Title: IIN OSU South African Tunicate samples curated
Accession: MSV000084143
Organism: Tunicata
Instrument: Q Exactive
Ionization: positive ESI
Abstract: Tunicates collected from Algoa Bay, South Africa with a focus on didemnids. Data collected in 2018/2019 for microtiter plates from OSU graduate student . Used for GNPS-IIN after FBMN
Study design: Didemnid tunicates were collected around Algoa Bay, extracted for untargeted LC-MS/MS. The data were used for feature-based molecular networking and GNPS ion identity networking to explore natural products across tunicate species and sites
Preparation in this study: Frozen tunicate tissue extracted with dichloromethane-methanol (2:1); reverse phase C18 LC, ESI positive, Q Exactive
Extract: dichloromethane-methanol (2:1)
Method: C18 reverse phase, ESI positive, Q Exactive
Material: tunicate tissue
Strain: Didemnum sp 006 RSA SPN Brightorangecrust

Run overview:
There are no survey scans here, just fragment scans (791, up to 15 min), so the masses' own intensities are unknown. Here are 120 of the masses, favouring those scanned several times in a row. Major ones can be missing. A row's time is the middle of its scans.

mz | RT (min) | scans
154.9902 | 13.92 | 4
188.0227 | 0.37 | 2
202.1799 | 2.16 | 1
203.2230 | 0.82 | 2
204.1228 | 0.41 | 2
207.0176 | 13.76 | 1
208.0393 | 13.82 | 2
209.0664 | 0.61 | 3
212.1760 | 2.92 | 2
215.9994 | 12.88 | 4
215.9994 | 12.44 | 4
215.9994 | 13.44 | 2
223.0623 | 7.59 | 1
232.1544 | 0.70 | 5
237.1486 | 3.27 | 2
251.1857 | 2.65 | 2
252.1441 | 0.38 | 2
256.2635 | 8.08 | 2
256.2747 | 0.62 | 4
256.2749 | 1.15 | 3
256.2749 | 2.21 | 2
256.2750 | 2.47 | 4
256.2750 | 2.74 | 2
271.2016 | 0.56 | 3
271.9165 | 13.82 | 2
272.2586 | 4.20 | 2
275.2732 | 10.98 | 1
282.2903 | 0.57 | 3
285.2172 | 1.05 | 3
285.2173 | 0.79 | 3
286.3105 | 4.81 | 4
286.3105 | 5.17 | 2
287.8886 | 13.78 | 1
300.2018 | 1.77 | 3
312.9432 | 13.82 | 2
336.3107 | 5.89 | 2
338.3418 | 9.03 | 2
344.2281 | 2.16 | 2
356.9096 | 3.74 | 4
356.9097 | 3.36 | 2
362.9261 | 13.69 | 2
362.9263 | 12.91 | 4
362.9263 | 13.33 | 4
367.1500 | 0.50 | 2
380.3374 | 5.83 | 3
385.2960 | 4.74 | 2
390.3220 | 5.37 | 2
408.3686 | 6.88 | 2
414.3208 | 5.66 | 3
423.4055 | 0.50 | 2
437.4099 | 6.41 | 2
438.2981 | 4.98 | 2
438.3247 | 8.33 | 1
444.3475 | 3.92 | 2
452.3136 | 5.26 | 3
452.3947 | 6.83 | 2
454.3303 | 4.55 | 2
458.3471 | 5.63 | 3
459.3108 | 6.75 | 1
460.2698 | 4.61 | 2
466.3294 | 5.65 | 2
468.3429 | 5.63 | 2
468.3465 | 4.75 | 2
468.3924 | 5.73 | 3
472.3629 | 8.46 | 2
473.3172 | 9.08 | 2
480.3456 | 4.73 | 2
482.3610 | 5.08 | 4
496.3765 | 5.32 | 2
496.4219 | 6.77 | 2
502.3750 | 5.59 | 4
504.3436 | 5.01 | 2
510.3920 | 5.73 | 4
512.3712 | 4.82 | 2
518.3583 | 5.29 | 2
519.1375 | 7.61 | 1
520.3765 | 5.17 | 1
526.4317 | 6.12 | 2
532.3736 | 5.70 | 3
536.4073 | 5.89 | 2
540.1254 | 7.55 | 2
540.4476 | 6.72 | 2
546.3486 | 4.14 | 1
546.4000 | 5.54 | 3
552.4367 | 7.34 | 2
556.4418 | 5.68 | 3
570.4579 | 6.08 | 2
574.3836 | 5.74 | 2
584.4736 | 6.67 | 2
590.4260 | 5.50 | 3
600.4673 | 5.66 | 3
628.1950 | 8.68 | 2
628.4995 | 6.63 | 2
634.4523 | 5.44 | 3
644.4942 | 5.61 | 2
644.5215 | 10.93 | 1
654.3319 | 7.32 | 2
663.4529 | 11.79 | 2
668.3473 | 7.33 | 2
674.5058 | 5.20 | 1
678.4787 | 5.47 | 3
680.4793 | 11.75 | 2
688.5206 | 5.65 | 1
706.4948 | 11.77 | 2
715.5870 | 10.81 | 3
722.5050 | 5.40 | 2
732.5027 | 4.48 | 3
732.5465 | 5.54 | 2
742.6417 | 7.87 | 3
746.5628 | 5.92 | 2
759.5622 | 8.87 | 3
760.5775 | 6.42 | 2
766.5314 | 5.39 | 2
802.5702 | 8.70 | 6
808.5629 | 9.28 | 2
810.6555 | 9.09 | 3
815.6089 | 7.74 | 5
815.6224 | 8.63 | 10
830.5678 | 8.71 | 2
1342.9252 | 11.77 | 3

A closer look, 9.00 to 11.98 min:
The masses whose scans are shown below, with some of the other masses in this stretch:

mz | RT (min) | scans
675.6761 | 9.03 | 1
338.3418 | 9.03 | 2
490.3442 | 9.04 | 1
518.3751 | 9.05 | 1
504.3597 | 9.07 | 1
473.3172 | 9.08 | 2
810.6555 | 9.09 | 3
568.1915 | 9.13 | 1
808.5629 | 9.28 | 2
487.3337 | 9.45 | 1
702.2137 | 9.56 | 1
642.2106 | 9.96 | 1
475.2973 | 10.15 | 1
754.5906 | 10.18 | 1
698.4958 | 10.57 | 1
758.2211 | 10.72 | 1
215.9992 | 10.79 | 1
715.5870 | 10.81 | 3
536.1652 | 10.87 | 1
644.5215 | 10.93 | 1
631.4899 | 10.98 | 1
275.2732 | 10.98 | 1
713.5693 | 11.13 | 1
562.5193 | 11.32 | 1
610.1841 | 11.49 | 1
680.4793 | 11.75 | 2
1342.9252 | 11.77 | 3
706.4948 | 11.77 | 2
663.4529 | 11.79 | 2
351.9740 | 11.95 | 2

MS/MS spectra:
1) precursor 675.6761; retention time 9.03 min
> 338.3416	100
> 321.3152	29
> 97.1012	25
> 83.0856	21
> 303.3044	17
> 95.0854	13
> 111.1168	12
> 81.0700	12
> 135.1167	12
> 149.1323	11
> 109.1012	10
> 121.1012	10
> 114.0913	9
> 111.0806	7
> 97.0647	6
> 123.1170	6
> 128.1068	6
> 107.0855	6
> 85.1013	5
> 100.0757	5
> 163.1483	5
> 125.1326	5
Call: Composition C44H87N2O2+; not identified further. (p = 0.99). Class: Fatty Acyls.
Fragment ions:
81.0700 C6H9+
83.0856 C6H11+
85.1013 C6H13+
95.0854 C7H11+
97.0647 C6H9O+
97.1012 C7H13+
100.0757 C5H10NO+
107.0855 C8H11+
109.1012 C8H13+
111.0806 C7H11O+
111.1168 C8H15+
114.0913 C6H12NO+
121.1012 C9H13+
123.1170 C9H15+
125.1326 C9H17+
128.1068 C7H14NO+
135.1167 C10H15+
149.1323 C11H17+
163.1483 C12H19+
303.3044 C22H39+
321.3152 C22H41O+
338.3416 C22H44NO+

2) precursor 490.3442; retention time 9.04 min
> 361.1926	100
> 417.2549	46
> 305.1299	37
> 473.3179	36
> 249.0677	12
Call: Best ion formula, uncertain: C29H49NO3P+. (p = 0.78). Class: Benzene and substituted derivatives.
Fragment ions:
249.0677 C13H14O3P+
305.1299 C17H22O3P+
361.1926 C21H30O3P+
417.2549 C25H38O3P+ loss of C4H11N
473.3179 C29H46O3P+ loss of NH3

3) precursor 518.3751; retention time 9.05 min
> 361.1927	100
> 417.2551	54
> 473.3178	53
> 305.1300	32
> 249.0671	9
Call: Precursor loses C2H7N to 473.3178. Tentative formulas, best first: C31H53NO3P+, score 0.20.

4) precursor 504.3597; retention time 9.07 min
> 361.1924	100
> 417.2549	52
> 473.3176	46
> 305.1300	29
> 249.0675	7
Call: Precursor loses CH5N to 473.3176. Tentative formulas, best first: C30H51NO3P+, score 0.24.

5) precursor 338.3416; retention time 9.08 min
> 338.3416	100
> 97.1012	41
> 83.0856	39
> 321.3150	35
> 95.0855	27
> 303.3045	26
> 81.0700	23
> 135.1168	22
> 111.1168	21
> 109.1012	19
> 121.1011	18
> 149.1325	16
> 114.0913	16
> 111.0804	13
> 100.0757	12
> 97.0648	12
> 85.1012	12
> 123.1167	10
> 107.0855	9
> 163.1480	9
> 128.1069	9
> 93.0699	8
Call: Composition C22H44NO+; not identified further. May be an in-source fragment. (p = 1.00).
Fragment ions:
81.0700 C6H9+
83.0856 C6H11+
85.1012 C6H13+
93.0699 C7H9+
95.0855 C7H11+
97.0648 C6H9O+
97.1012 C7H13+
100.0757 C5H10NO+
107.0855 C8H11+
109.1012 C8H13+
111.0804 C7H11O+
111.1168 C8H15+
114.0913 C6H12NO+
121.1011 C9H13+
123.1167 C9H15+
128.1069 C7H14NO+
135.1168 C10H15+
149.1325 C11H17+
163.1480 C12H19+
303.3045 C22H39+ loss of H2O + NH3
321.3150 C22H41O+ loss of NH3
338.3416 C22H44NO+ precursor

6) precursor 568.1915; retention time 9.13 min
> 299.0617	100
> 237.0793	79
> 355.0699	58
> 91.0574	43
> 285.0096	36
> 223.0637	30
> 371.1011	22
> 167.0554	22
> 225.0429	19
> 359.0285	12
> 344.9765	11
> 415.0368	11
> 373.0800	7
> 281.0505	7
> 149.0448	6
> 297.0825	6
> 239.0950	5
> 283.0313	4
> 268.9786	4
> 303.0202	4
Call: Likely siloxane background ion. (p = 0.95)

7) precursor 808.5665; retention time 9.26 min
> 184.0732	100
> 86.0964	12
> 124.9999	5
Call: C42H83NO11P+; most likely C42H82NO11P as [M+H]+. No structure assigned. (p = 0.86).
Fragment ions:
86.0964 C5H12N+
124.9999 C2H6O4P+
184.0732 C5H15NO4P+

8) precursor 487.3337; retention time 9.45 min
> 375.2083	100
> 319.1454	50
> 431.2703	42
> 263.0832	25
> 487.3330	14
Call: C30H48O3P+; most likely C30H47O3P as [M+H]+. No structure assigned. (p = 0.98).
Possible structures for C30H47O3P [M+H]+ (probability):
8% CCP(=O)(Oc1ccc(C(C)(C)C)cc1C(C)(C)C)Oc1ccc(C(C)(C)C)cc1C(C)(C)C (in silico)
6% bis(2,4-ditert-butyl-6-methylphenyl) hydrogen phosphite, Cc1cc(C(C)(C)C)cc(C(C)(C)C)c1OP(O)Oc1c(C)cc(C(C)(C)C)cc1C(C)(C)C
4% bis(2,4-ditert-butylphenyl) ethyl phosphite, CCOP(Oc1ccc(C(C)(C)C)cc1C(C)(C)C)Oc1ccc(C(C)(C)C)cc1C(C)(C)C
4% bis(2,6-ditert-butyl-4-methylphenyl) hydrogen phosphite, Cc1cc(C(C)(C)C)c(OP(O)Oc2c(C(C)(C)C)cc(C)cc2C(C)(C)C)c(C(C)(C)C)c1
78% other
Fragment ions:
263.0832 C14H16O3P+
319.1454 C18H24O3P+
375.2083 C22H32O3P+
431.2703 C26H40O3P+ loss of C4H8
487.3330 C30H48O3P+ precursor

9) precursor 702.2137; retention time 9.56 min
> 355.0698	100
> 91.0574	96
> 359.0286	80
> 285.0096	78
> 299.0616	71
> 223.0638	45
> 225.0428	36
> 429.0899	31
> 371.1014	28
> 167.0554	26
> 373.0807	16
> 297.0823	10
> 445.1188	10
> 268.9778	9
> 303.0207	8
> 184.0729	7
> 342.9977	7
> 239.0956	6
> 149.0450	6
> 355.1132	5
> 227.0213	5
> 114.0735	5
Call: Likely siloxane background ion. (p = 0.95)

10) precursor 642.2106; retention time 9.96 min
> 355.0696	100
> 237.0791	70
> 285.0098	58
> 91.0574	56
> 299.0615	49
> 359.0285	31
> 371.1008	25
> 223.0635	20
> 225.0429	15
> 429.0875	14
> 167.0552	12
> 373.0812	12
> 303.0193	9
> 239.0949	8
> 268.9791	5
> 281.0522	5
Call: Likely siloxane background ion. (p = 0.95)

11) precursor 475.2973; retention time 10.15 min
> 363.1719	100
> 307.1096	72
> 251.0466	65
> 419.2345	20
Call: C28H44O4P+; most likely C28H43O4P as [M+H]+. No structure assigned. (p = 0.99). Class: Organic phosphoric acids and derivatives.
Possible structures for C28H43O4P [M+H]+ (probability):
36% bis(2,4-ditert-butylphenyl) hydrogen phosphate, CC(C)(C)c1ccc(OP(=O)(O)Oc2ccc(C(C)(C)C)cc2C(C)(C)C)c(C(C)(C)C)c1
64% other
Fragment ions:
251.0466 C12H12O4P+
307.1096 C16H20O4P+
363.1719 C20H28O4P+
419.2345 C24H36O4P+ loss of C4H8

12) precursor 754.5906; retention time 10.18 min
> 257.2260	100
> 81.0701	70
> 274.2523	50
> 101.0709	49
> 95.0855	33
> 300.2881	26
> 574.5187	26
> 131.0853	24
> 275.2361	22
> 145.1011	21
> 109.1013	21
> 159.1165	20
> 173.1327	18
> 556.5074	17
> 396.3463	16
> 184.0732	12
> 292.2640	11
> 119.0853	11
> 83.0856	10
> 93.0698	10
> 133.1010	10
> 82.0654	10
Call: Low-mass fragments fit 173.1327 C13H17+, 159.1165 C12H15+, 145.1011 C11H13+, 133.1010 C10H13+, 131.0853 C10H11+, 119.0853 C9H11+, 109.1013 C8H13+, 101.0709 C4H9N2O+, 95.0855 C7H11+, 93.0698 C7H9+, 83.0856 C6H11+, 82.0654 C5H8N+, 81.0701 C6H9+.

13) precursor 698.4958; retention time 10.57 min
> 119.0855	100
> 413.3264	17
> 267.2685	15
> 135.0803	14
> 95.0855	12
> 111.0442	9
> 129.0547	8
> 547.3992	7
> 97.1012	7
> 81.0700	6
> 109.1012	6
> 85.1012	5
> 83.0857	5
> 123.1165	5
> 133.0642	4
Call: Tentatively CCCCCCCCCCCCCCCCCC(=O)OCC(O)C1OC(c2ccc(C)c(C)c2)OC2COC(c3ccc(C)c(C)c3)OC21 or a related isomer (C42H64O7, [M+NH4]+). (p = 0.57).
Fragment ions:
81.0700 C6H9+
83.0857 C6H11+
85.1012 C6H13+
95.0855 C7H11+
97.1012 C7H13+
109.1012 C8H13+
111.0442 C6H7O2+
119.0855 C9H11+
123.1165 C9H15+
129.0547 C6H9O3+
133.0642 C9H9O+
135.0803 C9H11O+
267.2685 C18H35O+
413.3264 C24H45O5+
547.3992 C33H55O6+

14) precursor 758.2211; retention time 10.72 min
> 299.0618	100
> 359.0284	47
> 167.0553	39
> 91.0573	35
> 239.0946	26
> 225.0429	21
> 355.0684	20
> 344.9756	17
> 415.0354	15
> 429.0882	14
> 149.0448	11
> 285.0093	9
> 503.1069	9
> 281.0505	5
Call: Likely siloxane background ion. (p = 0.95)

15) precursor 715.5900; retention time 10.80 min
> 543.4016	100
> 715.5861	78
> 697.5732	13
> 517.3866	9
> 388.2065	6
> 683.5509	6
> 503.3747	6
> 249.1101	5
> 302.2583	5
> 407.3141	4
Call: Tentative formulas, best first: C45H79O6+, score 0.12.

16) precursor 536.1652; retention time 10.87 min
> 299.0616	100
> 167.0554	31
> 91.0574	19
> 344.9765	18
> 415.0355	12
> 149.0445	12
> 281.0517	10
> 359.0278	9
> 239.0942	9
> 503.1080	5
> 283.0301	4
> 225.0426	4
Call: Likely siloxane background ion. (p = 0.95)

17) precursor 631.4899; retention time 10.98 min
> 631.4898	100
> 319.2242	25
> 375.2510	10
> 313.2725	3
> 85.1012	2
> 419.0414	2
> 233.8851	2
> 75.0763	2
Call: C37H68NaO6+; most likely C37H68O6 as [M+Na]+. No structure assigned. (p = 0.98).
Fragment ions:
85.1012 C6H13+
313.2725 C19H37O3+
319.2242 C18H32NaO3+
375.2510 C21H36NaO4+
631.4898 C37H68NaO6+ precursor

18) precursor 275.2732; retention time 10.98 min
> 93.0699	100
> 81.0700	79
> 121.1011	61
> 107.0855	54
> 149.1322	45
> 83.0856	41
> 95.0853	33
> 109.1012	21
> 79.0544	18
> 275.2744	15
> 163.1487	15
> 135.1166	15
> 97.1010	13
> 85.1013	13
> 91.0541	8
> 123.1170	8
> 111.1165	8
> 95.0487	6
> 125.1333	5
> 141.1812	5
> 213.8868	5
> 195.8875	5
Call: Composition C20H35+; not identified further. (p = 1.00).
Fragment ions:
79.0544 C6H7+
81.0700 C6H9+
83.0856 C6H11+
85.1013 C6H13+
91.0541 C7H7+
93.0699 C7H9+
95.0853 C7H11+
97.1010 C7H13+
107.0855 C8H11+
109.1012 C8H13+
111.1165 C8H15+
121.1011 C9H13+
123.1170 C9H15+
125.1333 C9H17+
135.1166 C10H15+
149.1322 C11H17+
163.1487 C12H19+
275.2744 C20H35+ precursor

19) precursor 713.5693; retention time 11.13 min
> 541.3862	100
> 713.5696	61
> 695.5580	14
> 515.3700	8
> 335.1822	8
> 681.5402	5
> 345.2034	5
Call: Precursor loses H2O to 695.5580. Tentative formulas, best first: C40H77N2O8+, score 0.41.

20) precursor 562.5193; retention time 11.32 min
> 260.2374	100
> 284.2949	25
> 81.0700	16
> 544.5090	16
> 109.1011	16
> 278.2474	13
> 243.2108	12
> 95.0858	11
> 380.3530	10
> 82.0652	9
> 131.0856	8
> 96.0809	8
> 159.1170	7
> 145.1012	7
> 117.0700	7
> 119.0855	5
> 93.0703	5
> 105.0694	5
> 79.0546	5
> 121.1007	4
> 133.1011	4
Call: Tentatively the lipid Cer 36:3;O2 (C36H67NO3, [M+H]+). (p = 0.73).
Fragment ions:
79.0546 C6H7+
81.0700 C6H9+
82.0652 C5H8N+
93.0703 C7H9+
95.0858 C7H11+
96.0809 C6H10N+
105.0694 C8H9+
109.1011 C8H13+
117.0700 C9H9+
119.0855 C9H11+
121.1007 C9H13+
131.0856 C10H11+
133.1011 C10H13+
145.1012 C11H13+
159.1170 C12H15+
243.2108 C18H27+
260.2374 C18H30N+
278.2474 C18H32NO+
284.2949 C18H38NO+
380.3530 C24H46NO2+
544.5090 C36H66NO2+ loss of H2O

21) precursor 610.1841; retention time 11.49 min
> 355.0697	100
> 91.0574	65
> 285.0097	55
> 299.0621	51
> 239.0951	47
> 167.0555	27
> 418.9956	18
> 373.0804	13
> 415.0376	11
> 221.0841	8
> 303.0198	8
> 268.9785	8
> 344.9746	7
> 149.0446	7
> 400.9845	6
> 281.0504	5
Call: Likely siloxane background ion. (p = 0.95)

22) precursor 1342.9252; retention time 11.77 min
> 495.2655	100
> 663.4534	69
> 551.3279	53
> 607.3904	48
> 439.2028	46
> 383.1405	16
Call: Composition C84H130NO8P2+; not identified further. Another ion of the same compound would help confirm this. Some main peaks are unassigned, so the spectrum may be mixed.

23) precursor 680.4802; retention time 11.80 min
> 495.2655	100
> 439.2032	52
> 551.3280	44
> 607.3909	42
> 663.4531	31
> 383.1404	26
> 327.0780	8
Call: [M+NH4]+ of C42H63O4P, probably Tris(2,4-di-tert-butylphenyl)phosphate, CC(C)(C)c1ccc(OP(=O)(Oc2ccc(C(C)(C)C)cc2C(C)(C)C)Oc2ccc(C(C)(C)C)cc2C(C)(C)C)c(C(C)(C)C)c1. (p = 0.84).
Possible structures for C42H63O4P [M+NH4]+ (probability):
84% Tris(2,4-di-tert-butylphenyl)phosphate, CC(C)(C)c1ccc(OP(=O)(Oc2ccc(C(C)(C)C)cc2C(C)(C)C)Oc2ccc(C(C)(C)C)cc2C(C)(C)C)c(C(C)(C)C)c1
16% other
Fragment ions:
327.0780 C18H16O4P+
383.1404 C22H24O4P+
439.2032 C26H32O4P+
495.2655 C30H40O4P+
551.3280 C34H48O4P+
607.3909 C38H56O4P+ loss of C4H11N
663.4531 C42H64O4P+ loss of NH3

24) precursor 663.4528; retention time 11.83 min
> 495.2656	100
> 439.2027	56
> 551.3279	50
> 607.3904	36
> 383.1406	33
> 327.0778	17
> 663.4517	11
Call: Elutes with scan 23, and together they fit one molecule, C42H63O4P, as [M+NH4]+ there and [M+H]+ here. Neutral formula C42H63O4P ([M+H]+); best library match Tris(2,4-di-tert-butylphenyl)phosphate, SMILES CC(C)(C)c1ccc(OP(=O)(Oc2ccc(C(C)(C)C)cc2C(C)(C)C)Oc2ccc(C(C)(C)C)cc2C(C)(C)C)c(C(C)(C)C)c1.
Fragment ions:
383.1406 C22H24O4P+
439.2027 C26H32O4P+
495.2656 C30H40O4P+
551.3279 C34H48O4P+
607.3904 C38H56O4P+ loss of C4H8
663.4517 C42H64O4P+ precursor

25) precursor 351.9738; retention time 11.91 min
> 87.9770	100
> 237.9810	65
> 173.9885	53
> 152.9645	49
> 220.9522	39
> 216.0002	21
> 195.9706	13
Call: Likely inorganic or metal-containing ion. (p = 0.80)

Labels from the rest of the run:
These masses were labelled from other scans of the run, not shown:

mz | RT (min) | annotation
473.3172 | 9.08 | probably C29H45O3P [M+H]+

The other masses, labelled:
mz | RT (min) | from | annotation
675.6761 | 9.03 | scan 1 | C44H87N2O2+
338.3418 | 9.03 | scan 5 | C22H44NO+
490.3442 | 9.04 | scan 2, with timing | probably [M+NH4]+ of the molecule that gives 473.3172 (C29H45O3P)
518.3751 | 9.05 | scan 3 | unlabelled
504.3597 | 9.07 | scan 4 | unlabelled
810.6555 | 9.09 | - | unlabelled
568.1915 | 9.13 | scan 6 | probably a siloxane background ion
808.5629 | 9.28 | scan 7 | probably C42H82NO11P [M+H]+
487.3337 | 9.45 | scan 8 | probably C30H47O3P [M+H]+
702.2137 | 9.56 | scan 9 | probably a siloxane background ion
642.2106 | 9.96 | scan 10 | probably a siloxane background ion
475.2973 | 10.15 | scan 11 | probably C28H43O4P [M+H]+
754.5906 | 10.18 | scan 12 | unlabelled
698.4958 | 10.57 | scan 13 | tentatively CCCCCCCCCCCCCCCCCC(=O)OCC(O)C1OC(c2ccc(C)c(C)c2)OC2COC(c3ccc(C)c(C)c3)OC21 or an isomer, C42H64O7 [M+NH4]+
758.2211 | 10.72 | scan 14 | probably a siloxane background ion
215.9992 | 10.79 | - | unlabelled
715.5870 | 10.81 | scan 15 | unlabelled
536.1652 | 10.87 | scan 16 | probably a siloxane background ion
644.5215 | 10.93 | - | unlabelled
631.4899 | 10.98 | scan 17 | probably C37H68O6 [M+Na]+
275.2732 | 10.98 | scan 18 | C20H35+
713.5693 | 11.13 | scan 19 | unlabelled
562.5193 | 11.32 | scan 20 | tentatively Cer 36:3;O2, C36H67NO3 [M+H]+
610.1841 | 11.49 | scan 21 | probably a siloxane background ion
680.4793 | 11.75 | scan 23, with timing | probably [M+NH4]+ of the molecule that gives 663.4529 (putatively Tris(2,4-di-tert-butylphenyl)phosphate), usually a lab contaminant
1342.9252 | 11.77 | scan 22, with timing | probably [2M+NH4]+ of the molecule that gives 663.4529 (putatively Tris(2,4-di-tert-butylphenyl)phosphate), usually a lab contaminant
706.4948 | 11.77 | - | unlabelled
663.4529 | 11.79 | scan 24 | putatively Tris(2,4-di-tert-butylphenyl)phosphate, C42H63O4P [M+H]+, usually a lab contaminant
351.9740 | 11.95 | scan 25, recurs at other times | probably an inorganic or metal-containing ion (perhaps background, or a peak's tail)

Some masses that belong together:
- At 9.08 min, 2 masses probably come from one molecule, C29H45O3P: 473.3172 [M+H]+ and 490.3442 [M+NH4]+.
- At 11.79 min, 3 masses probably come from one molecule, putatively Tris(2,4-di-tert-butylphenyl)phosphate (C42H63O4P), usually a lab contaminant: 663.4529 [M+H]+, 680.4793 [M+NH4]+ and 1342.9252 [2M+NH4]+.